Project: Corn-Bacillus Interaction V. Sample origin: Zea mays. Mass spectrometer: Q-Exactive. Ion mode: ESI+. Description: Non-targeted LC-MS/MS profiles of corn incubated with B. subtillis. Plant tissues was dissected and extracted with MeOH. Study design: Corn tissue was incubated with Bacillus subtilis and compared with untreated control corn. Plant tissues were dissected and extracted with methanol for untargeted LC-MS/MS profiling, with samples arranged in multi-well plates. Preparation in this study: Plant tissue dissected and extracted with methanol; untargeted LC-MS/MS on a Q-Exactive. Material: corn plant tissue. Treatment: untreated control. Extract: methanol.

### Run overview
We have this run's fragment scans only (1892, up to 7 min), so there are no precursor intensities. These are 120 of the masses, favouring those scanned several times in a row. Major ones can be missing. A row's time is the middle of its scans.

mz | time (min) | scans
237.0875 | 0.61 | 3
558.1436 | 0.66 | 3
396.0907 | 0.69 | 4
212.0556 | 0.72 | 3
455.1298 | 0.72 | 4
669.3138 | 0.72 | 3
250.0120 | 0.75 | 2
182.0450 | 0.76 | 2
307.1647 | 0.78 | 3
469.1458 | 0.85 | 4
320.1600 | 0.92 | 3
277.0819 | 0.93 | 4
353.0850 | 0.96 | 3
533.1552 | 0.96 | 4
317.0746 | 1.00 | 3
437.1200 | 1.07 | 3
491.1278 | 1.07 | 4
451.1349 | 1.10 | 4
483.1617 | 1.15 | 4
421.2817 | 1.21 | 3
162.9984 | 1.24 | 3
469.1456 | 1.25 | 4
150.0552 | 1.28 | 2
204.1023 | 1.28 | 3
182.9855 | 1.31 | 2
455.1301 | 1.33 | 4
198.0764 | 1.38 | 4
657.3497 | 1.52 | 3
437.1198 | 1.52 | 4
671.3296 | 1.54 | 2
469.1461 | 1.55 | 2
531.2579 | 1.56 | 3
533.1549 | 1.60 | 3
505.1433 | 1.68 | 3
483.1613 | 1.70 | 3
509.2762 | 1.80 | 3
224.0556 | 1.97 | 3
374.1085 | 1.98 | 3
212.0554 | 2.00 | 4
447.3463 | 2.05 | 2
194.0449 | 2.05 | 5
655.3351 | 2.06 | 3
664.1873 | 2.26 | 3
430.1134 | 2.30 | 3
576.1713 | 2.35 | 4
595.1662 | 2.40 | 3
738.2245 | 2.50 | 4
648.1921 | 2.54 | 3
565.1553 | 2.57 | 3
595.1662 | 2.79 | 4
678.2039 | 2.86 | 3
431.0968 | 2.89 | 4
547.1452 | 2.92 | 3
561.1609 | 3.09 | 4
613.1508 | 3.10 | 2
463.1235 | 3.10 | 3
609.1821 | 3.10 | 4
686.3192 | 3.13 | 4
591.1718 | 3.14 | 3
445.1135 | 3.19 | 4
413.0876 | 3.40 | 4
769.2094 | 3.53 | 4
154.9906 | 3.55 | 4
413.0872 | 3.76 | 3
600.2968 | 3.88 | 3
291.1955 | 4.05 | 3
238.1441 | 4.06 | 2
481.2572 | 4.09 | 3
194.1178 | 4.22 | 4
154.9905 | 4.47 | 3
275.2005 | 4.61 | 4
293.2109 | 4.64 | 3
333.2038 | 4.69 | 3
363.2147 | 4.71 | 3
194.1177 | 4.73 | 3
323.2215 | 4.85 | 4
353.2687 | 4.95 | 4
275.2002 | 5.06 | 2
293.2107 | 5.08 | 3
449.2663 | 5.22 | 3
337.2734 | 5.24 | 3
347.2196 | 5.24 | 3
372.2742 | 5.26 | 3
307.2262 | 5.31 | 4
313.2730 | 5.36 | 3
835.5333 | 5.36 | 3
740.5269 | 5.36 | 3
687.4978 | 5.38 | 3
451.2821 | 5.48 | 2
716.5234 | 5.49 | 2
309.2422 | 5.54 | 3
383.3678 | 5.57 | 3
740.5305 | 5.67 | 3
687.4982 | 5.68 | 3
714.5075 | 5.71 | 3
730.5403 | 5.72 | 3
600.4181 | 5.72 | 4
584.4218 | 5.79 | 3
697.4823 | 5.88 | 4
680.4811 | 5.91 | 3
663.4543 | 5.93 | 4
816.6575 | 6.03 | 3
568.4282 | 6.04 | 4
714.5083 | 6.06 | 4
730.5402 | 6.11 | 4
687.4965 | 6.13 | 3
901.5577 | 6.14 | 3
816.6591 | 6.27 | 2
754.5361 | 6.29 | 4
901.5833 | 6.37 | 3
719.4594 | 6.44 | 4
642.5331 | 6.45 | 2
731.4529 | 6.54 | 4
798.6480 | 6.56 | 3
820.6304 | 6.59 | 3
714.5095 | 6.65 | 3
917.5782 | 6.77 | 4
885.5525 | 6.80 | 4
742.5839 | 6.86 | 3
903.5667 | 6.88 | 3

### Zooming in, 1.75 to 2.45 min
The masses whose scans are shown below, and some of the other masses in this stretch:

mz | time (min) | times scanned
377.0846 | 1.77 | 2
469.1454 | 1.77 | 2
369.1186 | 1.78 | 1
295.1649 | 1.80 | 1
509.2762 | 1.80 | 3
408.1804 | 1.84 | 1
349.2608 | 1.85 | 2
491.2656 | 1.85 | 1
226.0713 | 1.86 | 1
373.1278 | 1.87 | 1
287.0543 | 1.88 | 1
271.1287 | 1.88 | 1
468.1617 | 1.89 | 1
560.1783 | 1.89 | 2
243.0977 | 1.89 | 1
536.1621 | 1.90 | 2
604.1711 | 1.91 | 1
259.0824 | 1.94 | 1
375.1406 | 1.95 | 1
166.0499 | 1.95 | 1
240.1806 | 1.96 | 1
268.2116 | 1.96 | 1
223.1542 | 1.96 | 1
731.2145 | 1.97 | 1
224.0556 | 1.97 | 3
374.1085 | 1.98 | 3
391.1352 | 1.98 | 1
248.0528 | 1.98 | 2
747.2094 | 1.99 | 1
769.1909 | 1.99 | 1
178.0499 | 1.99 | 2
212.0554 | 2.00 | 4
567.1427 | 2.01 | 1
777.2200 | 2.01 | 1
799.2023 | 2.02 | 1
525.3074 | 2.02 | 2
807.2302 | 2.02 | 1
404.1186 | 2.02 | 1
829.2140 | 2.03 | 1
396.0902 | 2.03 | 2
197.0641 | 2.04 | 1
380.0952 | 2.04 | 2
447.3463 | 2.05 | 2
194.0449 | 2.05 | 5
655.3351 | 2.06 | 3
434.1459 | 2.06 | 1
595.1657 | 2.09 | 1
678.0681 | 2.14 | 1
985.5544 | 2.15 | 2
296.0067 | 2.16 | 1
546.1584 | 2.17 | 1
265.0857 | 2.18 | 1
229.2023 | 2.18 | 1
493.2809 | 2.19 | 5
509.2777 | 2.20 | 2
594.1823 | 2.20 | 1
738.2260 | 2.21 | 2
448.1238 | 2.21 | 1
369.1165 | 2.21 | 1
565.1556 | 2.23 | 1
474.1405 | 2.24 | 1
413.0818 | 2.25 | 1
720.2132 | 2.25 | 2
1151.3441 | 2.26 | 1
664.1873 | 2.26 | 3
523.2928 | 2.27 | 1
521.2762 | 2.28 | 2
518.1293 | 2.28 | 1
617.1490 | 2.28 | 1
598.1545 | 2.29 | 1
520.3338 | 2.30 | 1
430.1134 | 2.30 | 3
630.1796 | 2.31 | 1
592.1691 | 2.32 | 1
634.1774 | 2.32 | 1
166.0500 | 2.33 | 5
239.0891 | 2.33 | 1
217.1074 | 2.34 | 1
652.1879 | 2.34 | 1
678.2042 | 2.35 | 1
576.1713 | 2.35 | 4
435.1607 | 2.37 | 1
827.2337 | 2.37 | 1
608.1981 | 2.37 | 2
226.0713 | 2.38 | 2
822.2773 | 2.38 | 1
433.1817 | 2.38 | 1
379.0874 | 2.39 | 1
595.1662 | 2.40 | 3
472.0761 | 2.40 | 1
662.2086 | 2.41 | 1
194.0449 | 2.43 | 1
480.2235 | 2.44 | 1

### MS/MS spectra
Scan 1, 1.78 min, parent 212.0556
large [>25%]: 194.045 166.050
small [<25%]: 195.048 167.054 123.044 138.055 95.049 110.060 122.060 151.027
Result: The ion is C9H10NO5+. Class: Benzoxazines.
Peak assignments:
95.049 C6H7O+
110.060 C6H8NO+
122.060 C7H8NO+ (C2H2O4 lost)
123.044 C7H7O2+ (C2H3NO3 lost)
138.055 C7H8NO2+ (C2H2O3 lost)
166.050 C8H8NO3+ (CH2O2 lost)
194.045 C9H8NO4+ (H2O lost)

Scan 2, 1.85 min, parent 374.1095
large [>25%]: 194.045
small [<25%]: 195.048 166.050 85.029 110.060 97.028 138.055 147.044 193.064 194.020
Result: [M+H]+ of C15H19NO10. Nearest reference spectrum DIMBOA + O-Hex, COc1ccc2c(c1)OC(OC1OC(CO)C(O)C(O)C1O)C(=O)N2O; the fit is partial, so an isomer is as likely. Compound class: Organooxygen compounds.
Peak assignments:
85.029 C4H5O2+
110.060 C6H8NO+
138.055 C7H8NO2+
166.050 C8H8NO3+
194.045 C9H8NO4+

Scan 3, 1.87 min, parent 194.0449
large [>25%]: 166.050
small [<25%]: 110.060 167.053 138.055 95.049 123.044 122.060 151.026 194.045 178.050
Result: The ion is C9H8NO4+. Possibly formed in the source.
Peak assignments:
95.049 C6H7O+ (C3HNO3 lost)
110.060 C6H8NO+ (C3O3 lost)
122.060 C7H8NO+ (C2O3 lost)
123.044 C7H7O2+ (C2HNO2 lost)
138.055 C7H8NO2+ (C2O2 lost)
166.050 C8H8NO3+ (CO lost)
194.045 C9H8NO4+ (precursor)

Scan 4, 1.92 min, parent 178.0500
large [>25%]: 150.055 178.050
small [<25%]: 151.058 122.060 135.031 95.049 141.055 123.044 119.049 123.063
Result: The ion is C9H8NO3+.
Peak assignments:
95.049 C6H7O+ (C3HNO2 lost)
122.060 C7H8NO+ (C2O2 lost)
150.055 C8H8NO2+ (CO lost)
178.050 C9H8NO3+ (precursor)

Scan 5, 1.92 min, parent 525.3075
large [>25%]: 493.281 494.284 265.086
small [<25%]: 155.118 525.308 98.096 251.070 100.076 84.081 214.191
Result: Likely formula C29H40N4O5 ([M+H]+, ion C29H41N4O5+).
Peak assignments:
84.081 C5H10N+
98.096 C6H12N+
100.076 C5H10NO+
155.118 C8H15N2O+
214.191 C11H24N3O+
251.070 C16H11O3+
265.086 C17H13O3+
493.281 C28H37N4O4+ (CH4O lost)
525.308 C29H41N4O5+ (precursor)

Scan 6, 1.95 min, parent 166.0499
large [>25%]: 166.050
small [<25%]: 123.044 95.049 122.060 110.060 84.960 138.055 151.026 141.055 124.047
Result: Formula C8H7NO3, ion [M+H]+. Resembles Coixol (COc1ccc2[nH]c(=O)oc2c1) but not peak for peak; possibly an isomer. Belongs to Organoheterocyclic compounds > Benzoxazoles.
Peak assignments:
95.049 C6H7O+ (C2HNO2 lost)
110.060 C6H8NO+ (C2O2 lost)
122.060 C7H8NO+ (CO2 lost)
123.044 C7H7O2+ (HNCO lost)
138.055 C7H8NO2+ (CO lost)
151.026 C7H5NO3+•
166.050 C8H8NO3+ (precursor)

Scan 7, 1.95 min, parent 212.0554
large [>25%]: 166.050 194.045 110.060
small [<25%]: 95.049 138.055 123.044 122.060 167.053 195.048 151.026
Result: The ion is C9H10NO5+. Class: Benzoxazines.
Peak assignments:
95.049 C6H7O+
110.060 C6H8NO+
122.060 C7H8NO+ (C2H2O4 lost)
123.044 C7H7O2+ (C2H3NO3 lost)
138.055 C7H8NO2+ (C2H2O3 lost)
166.050 C8H8NO3+ (CH2O2 lost)
194.045 C9H8NO4+ (H2O lost)

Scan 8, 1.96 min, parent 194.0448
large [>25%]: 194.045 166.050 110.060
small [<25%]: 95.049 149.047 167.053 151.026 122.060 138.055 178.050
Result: The ion is C9H8NO4+. Possibly formed in the source.
Peak assignments:
95.049 C6H7O+ (C3HNO3 lost)
110.060 C6H8NO+ (C3O3 lost)
122.060 C7H8NO+ (C2O3 lost)
138.055 C7H8NO2+ (C2O2 lost)
149.047 C8H7NO2+•
151.026 C7H5NO3+•
166.050 C8H8NO3+ (CO lost)
194.045 C9H8NO4+ (precursor)

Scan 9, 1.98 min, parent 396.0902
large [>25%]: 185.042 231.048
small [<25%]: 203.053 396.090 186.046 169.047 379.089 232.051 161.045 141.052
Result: Appears at about the same time as scan 2, and together they fit one molecule, C15H19NO10, as [M+H]+ there and [M+Na]+ here. Likely DIMBOA + O-Hex, COc1ccc2c(c1)OC(OC1OC(CO)C(O)C(O)C1O)C(=O)N2O or a close isomer (C15H19NO10, [M+Na]+).
Peak assignments:
169.047 C6H10NaO4+
185.042 C6H10NaO5+
203.053 C6H12NaO6+
231.048 C7H12NaO7+
396.090 C15H19NNaO10+ (precursor)

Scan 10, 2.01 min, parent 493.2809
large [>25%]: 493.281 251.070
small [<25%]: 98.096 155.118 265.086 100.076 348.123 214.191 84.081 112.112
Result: Likely formula C28H36N4O4 ([M+H]+, ion C28H37N4O4+).
Candidates for C28H36N4O4 [M+H]+, with the chance of each:
0.28 O=C1C2c3cc(ccc3OC2c2ccc(O)cc2)C2CC(O)=NCCCN1CCCCNCCCN2
0.17 O=C1CC2NCCCNCCCCN(CCCN1)C(=O)C=Cc1ccc(O)c(c1)Oc1ccc2cc1
0.05 O=C1CC2NCCCCNCCCN(CCCN1)C(=O)C1c3cc2ccc3OC1c1ccc(O)cc1
0.04 O=C1CC2NCCCNCCCCN(CCCN1)C(=O)C1c3c(cccc32)OC1c1ccc(O)cc1
0.46 something else
Peak assignments:
84.081 C5H10N+
98.096 C6H12N+
100.076 C5H10NO+
112.112 C7H14N+
155.118 C8H15N2O+
214.191 C11H24N3O+
251.070 C16H11O3+
265.086 C17H13O3+
348.123 C21H18NO4+
493.281 C28H37N4O4+ (precursor)

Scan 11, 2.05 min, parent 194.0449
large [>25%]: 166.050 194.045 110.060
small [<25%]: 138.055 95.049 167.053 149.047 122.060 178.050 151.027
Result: The ion is C9H8NO4+.
Peak assignments:
95.049 C6H7O+ (C3HNO3 lost)
110.060 C6H8NO+ (C3O3 lost)
122.060 C7H8NO+ (C2O3 lost)
138.055 C7H8NO2+ (C2O2 lost)
166.050 C8H8NO3+ (CO lost)
194.045 C9H8NO4+ (precursor)

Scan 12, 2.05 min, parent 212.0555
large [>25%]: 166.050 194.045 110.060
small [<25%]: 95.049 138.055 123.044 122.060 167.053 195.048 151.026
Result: The ion is C9H10NO5+. Class: Benzoxazines.
Peak assignments:
95.049 C6H7O+
110.060 C6H8NO+
122.060 C7H8NO+ (C2H2O4 lost)
123.044 C7H7O2+ (C2H3NO3 lost)
138.055 C7H8NO2+ (C2H2O3 lost)
166.050 C8H8NO3+ (CH2O2 lost)
194.045 C9H8NO4+ (H2O lost)

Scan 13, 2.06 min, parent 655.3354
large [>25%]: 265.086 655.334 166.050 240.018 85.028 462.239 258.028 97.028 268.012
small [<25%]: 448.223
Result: Fragments with one fitting formula: 97.028 C5H5O2+, 85.028 C4H5O2+.

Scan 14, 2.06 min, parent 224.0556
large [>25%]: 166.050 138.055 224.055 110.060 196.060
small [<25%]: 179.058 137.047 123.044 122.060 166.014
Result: The ion is C10H10NO5+.
Peak assignments:
110.060 C6H8NO+
122.060 C7H8NO+
123.044 C7H7O2+
137.047 C7H7NO2+•
138.055 C7H8NO2+ (C3H2O3 lost)
166.014 C7H4NO4+ (C3H6O lost)
166.050 C8H8NO3+ (C2H2O2 lost)
179.058 C9H9NO3+•
196.060 C9H10NO4+ (CO lost)
224.055 C10H10NO5+ (precursor)

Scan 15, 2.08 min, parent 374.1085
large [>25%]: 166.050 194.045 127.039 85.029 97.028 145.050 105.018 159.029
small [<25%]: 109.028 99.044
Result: Elutes with scan 9, and the two masses fit one molecule, C15H19NO10, as [M+Na]+ there and [M+H]+ here. The ion is then C15H20NO10+.
Peak assignments:
85.029 C4H5O2+
97.028 C5H5O2+
99.044 C5H7O2+
105.018 C3H5O4+
109.028 C6H5O2+
127.039 C6H7O3+
145.050 C6H9O4+
159.029 C6H7O5+
166.050 C8H8NO3+
194.045 C9H8NO4+

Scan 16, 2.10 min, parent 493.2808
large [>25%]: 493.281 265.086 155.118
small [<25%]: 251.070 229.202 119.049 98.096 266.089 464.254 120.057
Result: The ion is C28H37N4O4+. Class: 2-arylbenzofuran flavonoids. Possibly formed in the source.
Peak assignments:
98.096 C6H12N+
119.049 C8H7O+
120.057 C8H8O+•
155.118 C8H15N2O+
229.202 C11H25N4O+
251.070 C16H11O3+
265.086 C17H13O3+
464.254 C27H34N3O4+ (CH3N lost)
493.281 C28H37N4O4+ (precursor)

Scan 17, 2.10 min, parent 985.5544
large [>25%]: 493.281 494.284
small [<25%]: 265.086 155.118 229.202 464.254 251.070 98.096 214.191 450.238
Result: Ion formula probably C56H73N8O8+.
Peak assignments:
98.096 C6H12N+
155.118 C8H15N2O+
229.202 C11H25N4O+
251.070 C16H11O3+

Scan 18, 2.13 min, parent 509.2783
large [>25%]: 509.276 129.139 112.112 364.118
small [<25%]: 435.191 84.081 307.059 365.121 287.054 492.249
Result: Likely formula C28H36N4O5 ([M+H]+, ion C28H37N4O5+).
Peak assignments:
84.081 C5H10N+
112.112 C7H14N+
129.139 C7H17N2+
287.054 C13H9N3O5+•
307.059 C18H11O5+
364.118 C21H18NO5+
435.191 C25H27N2O5+ (C3H10N2 lost)
492.249 C28H34N3O5+ (NH3 lost)
509.276 C28H37N4O5+ (precursor)

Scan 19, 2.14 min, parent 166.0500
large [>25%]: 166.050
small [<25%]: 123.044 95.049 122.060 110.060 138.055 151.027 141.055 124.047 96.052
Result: Tentative: Coixol (C8H7NO3, [M+H]+), COc1ccc2[nH]c(=O)oc2c1, or a close isomer. (Organoheterocyclic compounds / Benzoxazoles).
Peak assignments:
95.049 C6H7O+ (C2HNO2 lost)
110.060 C6H8NO+ (C2O2 lost)
122.060 C7H8NO+ (CO2 lost)
123.044 C7H7O2+ (HNCO lost)
138.055 C7H8NO2+ (CO lost)
151.027 C7H5NO3+•
166.050 C8H8NO3+ (precursor)

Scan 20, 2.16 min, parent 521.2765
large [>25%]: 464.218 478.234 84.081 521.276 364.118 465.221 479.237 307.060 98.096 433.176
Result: Likely formula C29H36N4O5 ([M+H]+, ion C29H37N4O5+).
Peak assignments:
84.081 C5H10N+
98.096 C6H12N+
307.060 C18H11O5+
364.118 C21H18NO5+
433.176 C25H25N2O5+ (C4H12N2 lost)
464.218 C26H30N3O5+ (C3H7N lost)
478.234 C27H32N3O5+ (C2H5N lost)
521.276 C29H37N4O5+ (precursor)

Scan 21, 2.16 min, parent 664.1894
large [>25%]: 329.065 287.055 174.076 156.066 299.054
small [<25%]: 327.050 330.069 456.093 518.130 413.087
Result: Likely formula C30H33NO16 ([M+H]+, ion C30H34NO16+).
Peak assignments:
156.066 C7H10NO3+
174.076 C7H12NO4+
287.055 C15H11O6+
299.054 C16H11O6+
327.050 C17H11O7+
329.065 C17H13O7+
413.087 C21H17O9+
456.093 C22H18NO10+
518.130 C24H24NO12+

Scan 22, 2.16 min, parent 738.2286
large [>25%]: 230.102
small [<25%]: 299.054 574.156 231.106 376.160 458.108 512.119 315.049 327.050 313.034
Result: Likely formula C33H39NO18 ([M+H]+, ion C33H40NO18+).
Peak assignments:
230.102 C10H16NO5+
299.054 C16H11O6+
313.034 C16H9O7+
315.049 C16H11O7+
327.050 C17H11O7+
376.160 C16H26NO9+
458.108 C22H20NO10+
512.119 C25H22NO11+
574.156 C27H28NO13+

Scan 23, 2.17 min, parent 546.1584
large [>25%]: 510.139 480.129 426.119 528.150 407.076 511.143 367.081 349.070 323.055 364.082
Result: Neutral losses: 2 H2O to 510.139.

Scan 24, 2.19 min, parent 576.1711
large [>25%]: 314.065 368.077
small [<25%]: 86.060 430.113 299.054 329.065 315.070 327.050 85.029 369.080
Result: The ion is C27H30NO13+. Another ion of the same compound would help confirm this.
Peak assignments:
85.029 C4H5O2+
86.060 C4H8NO+
299.054 C16H11O6+
314.065 C16H12NO6+
327.050 C17H11O7+
329.065 C17H13O7+
368.077 C19H14NO7+
430.113 C21H20NO9+

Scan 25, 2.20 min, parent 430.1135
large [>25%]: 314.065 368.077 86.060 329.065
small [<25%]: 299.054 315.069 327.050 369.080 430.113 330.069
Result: Likely formula C21H19NO9 ([M+H]+, ion C21H20NO9+).
Peak assignments:
86.060 C4H8NO+
299.054 C16H11O6+
314.065 C16H12NO6+
327.050 C17H11O7+
329.065 C17H13O7+
368.077 C19H14NO7+ (C2H6O2 lost)
430.113 C21H20NO9+ (precursor)

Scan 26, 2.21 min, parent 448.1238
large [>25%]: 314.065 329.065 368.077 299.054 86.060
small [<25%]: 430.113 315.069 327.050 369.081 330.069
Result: Likely formula C21H21NO10 ([M+H]+, ion C21H22NO10+). Class: Flavonoids.
Peak assignments:
86.060 C4H8NO+
299.054 C16H11O6+
314.065 C16H12NO6+
327.050 C17H11O7+
329.065 C17H13O7+
368.077 C19H14NO7+
430.113 C21H20NO9+ (H2O lost)

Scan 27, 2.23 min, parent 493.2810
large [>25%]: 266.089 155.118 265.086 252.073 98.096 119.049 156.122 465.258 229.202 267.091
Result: The ion is C28H37N4O4+. Class: 2-arylbenzofuran flavonoids. A better scan would help confirm this.
Peak assignments:
98.096 C6H12N+
119.049 C8H7O+
155.118 C8H15N2O+
229.202 C11H25N4O+
265.086 C17H13O3+

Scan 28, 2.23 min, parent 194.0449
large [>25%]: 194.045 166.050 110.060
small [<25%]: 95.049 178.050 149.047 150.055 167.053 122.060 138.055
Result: The ion is C9H8NO4+. Possibly formed in the source.
Peak assignments:
95.049 C6H7O+ (C3HNO3 lost)
110.060 C6H8NO+ (C3O3 lost)
122.060 C7H8NO+ (C2O3 lost)
138.055 C7H8NO2+ (C2O2 lost)
149.047 C8H7NO2+•
150.055 C8H8NO2+ (CO2 lost)
166.050 C8H8NO3+ (CO lost)
194.045 C9H8NO4+ (precursor)

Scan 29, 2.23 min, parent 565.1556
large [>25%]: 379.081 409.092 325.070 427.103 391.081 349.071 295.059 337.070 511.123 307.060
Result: The ion is C26H29O14+. Class: Flavonoids.
Peak assignments:
295.059 C17H11O5+
307.060 C18H11O5+
325.070 C18H13O6+
337.070 C19H13O6+
427.103 C22H19O9+
511.123 C26H23O11+ (3 H2O lost)

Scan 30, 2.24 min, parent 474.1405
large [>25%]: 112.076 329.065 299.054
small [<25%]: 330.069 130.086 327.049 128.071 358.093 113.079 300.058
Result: Likely formula C23H23NO10 ([M+H]+, ion C23H24NO10+).
Peak assignments:
112.076 C6H10NO+
128.071 C6H10NO2+
130.086 C6H12NO2+
299.054 C16H11O6+
327.049 C17H11O7+
329.065 C17H13O7+
358.093 C18H16NO7+

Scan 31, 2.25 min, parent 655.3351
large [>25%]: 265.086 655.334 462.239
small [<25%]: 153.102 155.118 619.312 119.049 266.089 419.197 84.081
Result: Ion formula probably C34H47N4O9+.
Peak assignments:
84.081 C5H10N+
119.049 C8H7O+
153.102 C8H13N2O+
155.118 C8H15N2O+
265.086 C17H13O3+
419.197 C25H27N2O4+
462.239 C27H32N3O4+
619.312 C34H43N4O7+ (2 H2O lost)
655.334 C34H47N4O9+ (precursor)

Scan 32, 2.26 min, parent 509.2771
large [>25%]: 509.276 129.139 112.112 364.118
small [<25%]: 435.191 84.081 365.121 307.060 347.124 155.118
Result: Likely formula C28H36N4O5 ([M+H]+, ion C28H37N4O5+).
Peak assignments:
84.081 C5H10N+
112.112 C7H14N+
129.139 C7H17N2+
155.118 C8H15N2O+
307.060 C18H11O5+
364.118 C21H18NO5+
435.191 C25H27N2O5+ (C3H10N2 lost)
509.276 C28H37N4O5+ (precursor)

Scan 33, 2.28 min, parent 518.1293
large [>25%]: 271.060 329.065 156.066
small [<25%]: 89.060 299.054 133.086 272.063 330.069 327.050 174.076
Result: The ion is C24H24NO12+.
Peak assignments:
89.060 C4H9O2+
133.086 C6H13O3+
156.066 C7H10NO3+
174.076 C7H12NO4+
271.060 C15H11O5+
299.054 C16H11O6+
327.050 C17H11O7+
329.065 C17H13O7+

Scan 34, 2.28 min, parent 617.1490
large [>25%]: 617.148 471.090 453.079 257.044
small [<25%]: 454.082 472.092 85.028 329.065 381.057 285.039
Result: Likely 2''-O-rhamnosylisoorietin, CC1OC(OC2C(c3c(O)cc4oc(-c5ccc(O)c(O)c5)cc(=O)c4c3O)OC(CO)C(O)C2O)C(O)C(O)C1O or a close isomer (C27H30O15, [M+Na]+).
Peak assignments:
85.028 C4H5O2+
257.044 C14H9O5+
285.039 C15H9O6+
381.057 C18H14NaO8+
453.079 C21H18NaO10+
471.090 C21H20NaO11+
617.148 C27H30NaO15+ (precursor)

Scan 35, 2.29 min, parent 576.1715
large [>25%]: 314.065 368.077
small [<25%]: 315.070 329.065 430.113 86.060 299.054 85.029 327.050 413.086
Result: Ion formula probably C27H30NO13+. A better scan would help confirm this.
Peak assignments:
85.029 C4H5O2+
86.060 C4H8NO+
299.054 C16H11O6+
314.065 C16H12NO6+
327.050 C17H11O7+
329.065 C17H13O7+
368.077 C19H14NO7+
413.086 C21H17O9+
430.113 C21H20NO9+

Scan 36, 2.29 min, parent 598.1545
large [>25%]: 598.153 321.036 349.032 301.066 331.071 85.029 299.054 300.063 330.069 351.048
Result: Likely formula C27H29NO13 ([M+Na]+, ion C27H29NNaO13+).
Peak assignments:
85.029 C4H5O2+
299.054 C16H11O6+
300.063 C17H11NNaO3+
321.036 C16H10NaO6+
349.032 C17H10NaO7+
351.048 C17H12NaO7+
598.153 C27H29NNaO13+ (precursor)

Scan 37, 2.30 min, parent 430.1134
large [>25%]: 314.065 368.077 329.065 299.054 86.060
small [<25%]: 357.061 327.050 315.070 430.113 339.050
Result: Likely formula C21H19NO9 ([M+H]+, ion C21H20NO9+).
Peak assignments:
86.060 C4H8NO+
299.054 C16H11O6+
314.065 C16H12NO6+
327.050 C17H11O7+
329.065 C17H13O7+
339.050 C18H11O7+ (C3H9NO2 lost)
357.061 C18H13O8+ (C3H7NO lost)
368.077 C19H14NO7+ (C2H6O2 lost)
430.113 C21H20NO9+ (precursor)

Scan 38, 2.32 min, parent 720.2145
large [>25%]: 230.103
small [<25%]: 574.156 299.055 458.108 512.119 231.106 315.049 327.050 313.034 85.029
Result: Ion formula probably C33H38NO17+. Another ion of the same compound would help confirm this.
Peak assignments:
85.029 C4H5O2+
230.103 C10H16NO5+
299.055 C16H11O6+
313.034 C16H9O7+
315.049 C16H11O7+
327.050 C17H11O7+
458.108 C22H20NO10+
512.119 C25H22NO11+
574.156 C27H28NO13+

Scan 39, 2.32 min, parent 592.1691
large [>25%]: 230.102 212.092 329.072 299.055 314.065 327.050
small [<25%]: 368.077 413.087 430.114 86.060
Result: Likely formula C27H29NO14 ([M+H]+, ion C27H30NO14+).
Peak assignments:
86.060 C4H8NO+
212.092 C10H14NO4+
230.102 C10H16NO5+
299.055 C16H11O6+
314.065 C16H12NO6+
327.050 C17H11O7+
329.072 C10H17O12+
368.077 C19H14NO7+
413.087 C21H17O9+
430.114 C21H20NO9+

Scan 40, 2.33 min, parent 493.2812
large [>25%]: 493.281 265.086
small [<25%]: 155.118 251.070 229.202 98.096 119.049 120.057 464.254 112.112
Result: [M+H]+ of C28H36N4O4; a weak lead is O=C1C2c3cc(ccc3OC2c2ccc(O)cc2)C2CC(O)=NCCCN1CCCCNCCCN2 or something close to it. Class: 2-arylbenzofuran flavonoids.
Candidates for C28H36N4O4 [M+H]+, with the chance of each:
0.35 O=C1C2c3cc(ccc3OC2c2ccc(O)cc2)C2CC(O)=NCCCN1CCCCNCCCN2
0.12 O=C1CC2NCCCNCCCCN(CCCN1)C(=O)C=Cc1ccc(O)c(c1)Oc1ccc2cc1
0.11 O=C1CC2NCCCNCCCCN(CCCN1)C(=O)C1c3c(cccc32)OC1c1ccc(O)cc1
0.06 O=C1CC2NCCCCNCCCN(CCCN1)C(=O)C1c3cc2ccc3OC1c1ccc(O)cc1
0.36 something else
Peak assignments:
98.096 C6H12N+
112.112 C7H14N+
119.049 C8H7O+
120.057 C8H8O+•
155.118 C8H15N2O+
229.202 C11H25N4O+
251.070 C16H11O3+
265.086 C17H13O3+
464.254 C27H34N3O4+ (CH3N lost)
493.281 C28H37N4O4+ (precursor)

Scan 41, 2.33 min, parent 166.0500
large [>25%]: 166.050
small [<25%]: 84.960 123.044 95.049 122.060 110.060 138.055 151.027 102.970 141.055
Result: The ion is C8H8NO3+. Class: Benzoxazoles. Possibly formed in the source.
Peak assignments:
95.049 C6H7O+ (C2HNO2 lost)
110.060 C6H8NO+ (C2O2 lost)
122.060 C7H8NO+ (CO2 lost)
123.044 C7H7O2+ (HNCO lost)
138.055 C7H8NO2+ (CO lost)
151.027 C7H5NO3+•
166.050 C8H8NO3+ (precursor)

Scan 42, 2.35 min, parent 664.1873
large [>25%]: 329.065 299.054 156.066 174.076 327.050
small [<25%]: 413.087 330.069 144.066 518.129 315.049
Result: Likely formula C30H33NO16 ([M+H]+, ion C30H34NO16+).
Peak assignments:
144.066 C6H10NO3+
156.066 C7H10NO3+
174.076 C7H12NO4+
299.054 C16H11O6+
315.049 C16H11O7+
327.050 C17H11O7+
329.065 C17H13O7+
413.087 C21H17O9+
518.129 C24H24NO12+

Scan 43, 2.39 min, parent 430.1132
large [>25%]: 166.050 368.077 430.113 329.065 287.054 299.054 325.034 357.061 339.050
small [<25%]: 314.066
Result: The ion is C21H20NO9+.
Peak assignments:
166.050 C8H8NO3+
287.054 C15H11O6+
299.054 C16H11O6+
314.066 C16H12NO6+
325.034 C17H9O7+
329.065 C17H13O7+
339.050 C18H11O7+ (C3H9NO2 lost)
357.061 C18H13O8+ (C3H7NO lost)
368.077 C19H14NO7+ (C2H6O2 lost)
430.113 C21H20NO9+ (precursor)

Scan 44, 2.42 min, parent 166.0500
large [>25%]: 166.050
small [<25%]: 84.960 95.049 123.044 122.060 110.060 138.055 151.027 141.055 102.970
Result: The ion is C8H8NO3+. Class: Benzoxazoles. Possibly formed in the source.
Peak assignments:
95.049 C6H7O+ (C2HNO2 lost)
110.060 C6H8NO+ (C2O2 lost)
122.060 C7H8NO+ (CO2 lost)
123.044 C7H7O2+ (HNCO lost)
138.055 C7H8NO2+ (CO lost)
151.027 C7H5NO3+•
166.050 C8H8NO3+ (precursor)

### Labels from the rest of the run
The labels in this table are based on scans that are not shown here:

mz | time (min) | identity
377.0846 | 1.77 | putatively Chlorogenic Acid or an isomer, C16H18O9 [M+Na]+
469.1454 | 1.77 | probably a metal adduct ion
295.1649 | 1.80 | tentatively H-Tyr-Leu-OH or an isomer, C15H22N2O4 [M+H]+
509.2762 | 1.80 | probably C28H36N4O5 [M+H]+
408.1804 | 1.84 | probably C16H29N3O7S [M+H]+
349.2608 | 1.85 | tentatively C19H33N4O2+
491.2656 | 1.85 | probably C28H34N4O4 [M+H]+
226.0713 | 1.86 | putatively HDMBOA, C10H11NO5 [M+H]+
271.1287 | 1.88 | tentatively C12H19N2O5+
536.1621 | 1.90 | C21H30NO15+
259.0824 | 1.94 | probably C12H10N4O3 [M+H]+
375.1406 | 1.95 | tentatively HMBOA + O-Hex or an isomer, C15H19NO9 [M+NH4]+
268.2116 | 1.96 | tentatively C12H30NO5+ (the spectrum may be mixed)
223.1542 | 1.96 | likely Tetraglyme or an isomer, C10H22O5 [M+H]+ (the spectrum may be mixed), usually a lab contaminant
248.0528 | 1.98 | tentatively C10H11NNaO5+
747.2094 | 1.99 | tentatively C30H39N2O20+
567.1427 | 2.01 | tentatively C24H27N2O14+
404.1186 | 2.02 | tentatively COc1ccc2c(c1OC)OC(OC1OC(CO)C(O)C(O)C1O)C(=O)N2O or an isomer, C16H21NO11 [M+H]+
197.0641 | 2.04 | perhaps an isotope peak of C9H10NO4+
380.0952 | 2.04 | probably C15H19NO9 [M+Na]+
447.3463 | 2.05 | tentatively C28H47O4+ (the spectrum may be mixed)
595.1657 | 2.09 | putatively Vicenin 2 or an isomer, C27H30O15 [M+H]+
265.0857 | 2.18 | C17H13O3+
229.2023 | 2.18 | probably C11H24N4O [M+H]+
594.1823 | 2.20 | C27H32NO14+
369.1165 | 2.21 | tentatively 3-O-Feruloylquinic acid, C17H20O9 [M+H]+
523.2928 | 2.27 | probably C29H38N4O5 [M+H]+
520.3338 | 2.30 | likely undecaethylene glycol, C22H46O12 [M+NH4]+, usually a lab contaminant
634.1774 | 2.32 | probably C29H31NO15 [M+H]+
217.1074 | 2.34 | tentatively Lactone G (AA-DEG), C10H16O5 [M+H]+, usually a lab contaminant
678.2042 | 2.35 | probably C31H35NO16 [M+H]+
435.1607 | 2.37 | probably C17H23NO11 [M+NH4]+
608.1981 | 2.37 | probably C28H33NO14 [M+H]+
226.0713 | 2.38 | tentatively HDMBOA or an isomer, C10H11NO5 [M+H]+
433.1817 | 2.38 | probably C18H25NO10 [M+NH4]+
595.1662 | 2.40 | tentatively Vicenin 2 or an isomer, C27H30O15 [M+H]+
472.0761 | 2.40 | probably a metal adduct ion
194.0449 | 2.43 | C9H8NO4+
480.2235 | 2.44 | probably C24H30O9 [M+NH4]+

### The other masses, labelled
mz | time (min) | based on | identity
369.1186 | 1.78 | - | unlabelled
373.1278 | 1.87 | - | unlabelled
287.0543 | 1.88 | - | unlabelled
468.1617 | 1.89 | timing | probably [2M+NH4]+ of the molecule that gives 226.0713 (putatively HDMBOA)
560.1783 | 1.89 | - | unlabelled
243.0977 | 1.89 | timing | probably [M+NH4]+ of the molecule that gives 226.0713 (putatively HDMBOA)
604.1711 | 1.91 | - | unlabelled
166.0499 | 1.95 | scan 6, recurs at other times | tentatively Coixol or an isomer, C8H7NO3 [M+H]+ (perhaps background, or a peak's tail)
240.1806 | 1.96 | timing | probably [M+NH4]+ of the molecule that gives 223.1542 (likely Tetraglyme or an isomer), usually a lab contaminant
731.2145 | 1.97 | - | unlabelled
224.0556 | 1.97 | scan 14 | C10H10NO5+
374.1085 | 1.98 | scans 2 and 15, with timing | probably [M+H]+ of the molecule that gives 396.0902 (likely DIMBOA + O-Hex or an isomer)
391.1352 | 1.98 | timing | probably [M+NH4]+ of the molecule that gives 396.0902 (likely DIMBOA + O-Hex or an isomer)
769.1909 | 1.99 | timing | probably [2M+Na]+ of the molecule that gives 396.0902 (likely DIMBOA + O-Hex or an isomer)
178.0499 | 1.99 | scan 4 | C9H8NO3+
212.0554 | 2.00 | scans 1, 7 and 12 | C9H10NO5+
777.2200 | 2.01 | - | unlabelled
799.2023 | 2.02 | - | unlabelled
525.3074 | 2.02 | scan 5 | probably C29H40N4O5 [M+H]+
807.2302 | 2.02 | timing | probably [2M+H]+ of the molecule that gives 404.1186 (C16H21NO11)
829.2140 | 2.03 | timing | probably [2M+Na]+ of the molecule that gives 404.1186 (C16H21NO11)
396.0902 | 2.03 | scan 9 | likely DIMBOA + O-Hex or an isomer, C15H19NO10 [M+Na]+
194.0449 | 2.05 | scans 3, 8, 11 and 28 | C9H8NO4+
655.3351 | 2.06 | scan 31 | tentatively C34H47N4O9+
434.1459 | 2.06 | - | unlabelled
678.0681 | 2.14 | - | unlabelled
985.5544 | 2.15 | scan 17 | tentatively C56H73N8O8+
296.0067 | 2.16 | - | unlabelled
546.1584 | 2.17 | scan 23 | unlabelled
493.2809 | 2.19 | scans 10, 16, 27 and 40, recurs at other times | tentatively O=C1C2c3cc(ccc3OC2c2ccc(O)cc2)C2CC(O)=NCCCN1CCCCNCCCN2 or an isomer, C28H36N4O4 [M+H]+ (perhaps background, or a peak's tail)
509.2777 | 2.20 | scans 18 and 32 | probably C28H36N4O5 [M+H]+
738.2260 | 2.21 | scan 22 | probably C33H39NO18 [M+H]+
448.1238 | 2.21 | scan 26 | probably C21H21NO10 [M+H]+
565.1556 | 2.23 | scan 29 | C26H29O14+
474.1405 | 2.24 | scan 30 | probably C23H23NO10 [M+H]+
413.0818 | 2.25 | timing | probably [M+2Na-H]+ of the molecule that gives 369.1165 (tentatively 3-O-Feruloylquinic acid)
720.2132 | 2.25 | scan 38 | tentatively C33H38NO17+
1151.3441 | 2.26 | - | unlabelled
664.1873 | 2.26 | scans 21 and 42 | probably C30H33NO16 [M+H]+
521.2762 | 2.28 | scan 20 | probably C29H36N4O5 [M+H]+
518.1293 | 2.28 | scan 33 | C24H24NO12+
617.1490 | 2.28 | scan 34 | likely 2''-O-rhamnosylisoorietin or an isomer, C27H30O15 [M+Na]+
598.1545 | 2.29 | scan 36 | probably C27H29NO13 [M+Na]+
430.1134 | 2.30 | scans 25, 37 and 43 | probably C21H19NO9 [M+H]+
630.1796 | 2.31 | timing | probably [M+Na]+ of the molecule that gives 608.1981 (C28H33NO14)
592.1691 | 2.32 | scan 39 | probably C27H29NO14 [M+H]+
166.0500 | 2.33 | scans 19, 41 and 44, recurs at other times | tentatively Coixol or an isomer, C8H7NO3 [M+H]+ (perhaps background, or a peak's tail)
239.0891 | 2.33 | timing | probably [M+Na]+ of the molecule that gives 217.1074 (tentatively Lactone G (AA-DEG)), usually a lab contaminant
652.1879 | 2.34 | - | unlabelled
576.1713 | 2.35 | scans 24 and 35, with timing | probably [M+H]+ of the molecule that gives 598.1545 (C27H29NO13)
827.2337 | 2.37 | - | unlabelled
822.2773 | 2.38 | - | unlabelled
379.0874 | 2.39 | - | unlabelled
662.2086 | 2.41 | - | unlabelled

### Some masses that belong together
- At 1.86 min, 3 masses probably come from one molecule, putatively HDMBOA (C10H11NO5): 226.0713 [M+H]+, 243.0977 [M+NH4]+ and 468.1617 [2M+NH4]+.
- At 1.96 min, 2 masses probably come from one molecule, likely Tetraglyme or an isomer (C10H22O5), usually a lab contaminant: 223.1542 [M+H]+ and 240.1806 [M+NH4]+.
- At 2.02 min, 3 masses probably come from one molecule, tentatively COc1ccc2c(c1OC)OC(OC1OC(CO)C(O)C(O)C1O)C(=O)N2O or an isomer (C16H21NO11): 404.1186 [M+H]+, 807.2302 [2M+H]+ and 829.2140 [2M+Na]+.
- At 2.03 min, 4 masses probably come from one molecule, likely DIMBOA + O-Hex or an isomer (C15H19NO10): 396.0902 [M+Na]+, 374.1085 [M+H]+, 391.1352 [M+NH4]+ and 769.1909 [2M+Na]+.
- At 2.21 min, 2 masses probably come from one molecule, tentatively 3-O-Feruloylquinic acid (C17H20O9): 369.1165 [M+H]+ and 413.0818 [M+2Na-H]+.
- At 2.29 min, 2 masses probably come from one molecule, C27H29NO13: 598.1545 [M+Na]+ and 576.1713 [M+H]+.
- At 2.34 min, 2 masses probably come from one molecule, tentatively Lactone G (AA-DEG) (C10H16O5), usually a lab contaminant: 217.1074 [M+H]+ and 239.0891 [M+Na]+.
- At 2.37 min, 2 masses probably come from one molecule, C28H33NO14: 608.1981 [M+H]+ and 630.1796 [M+Na]+.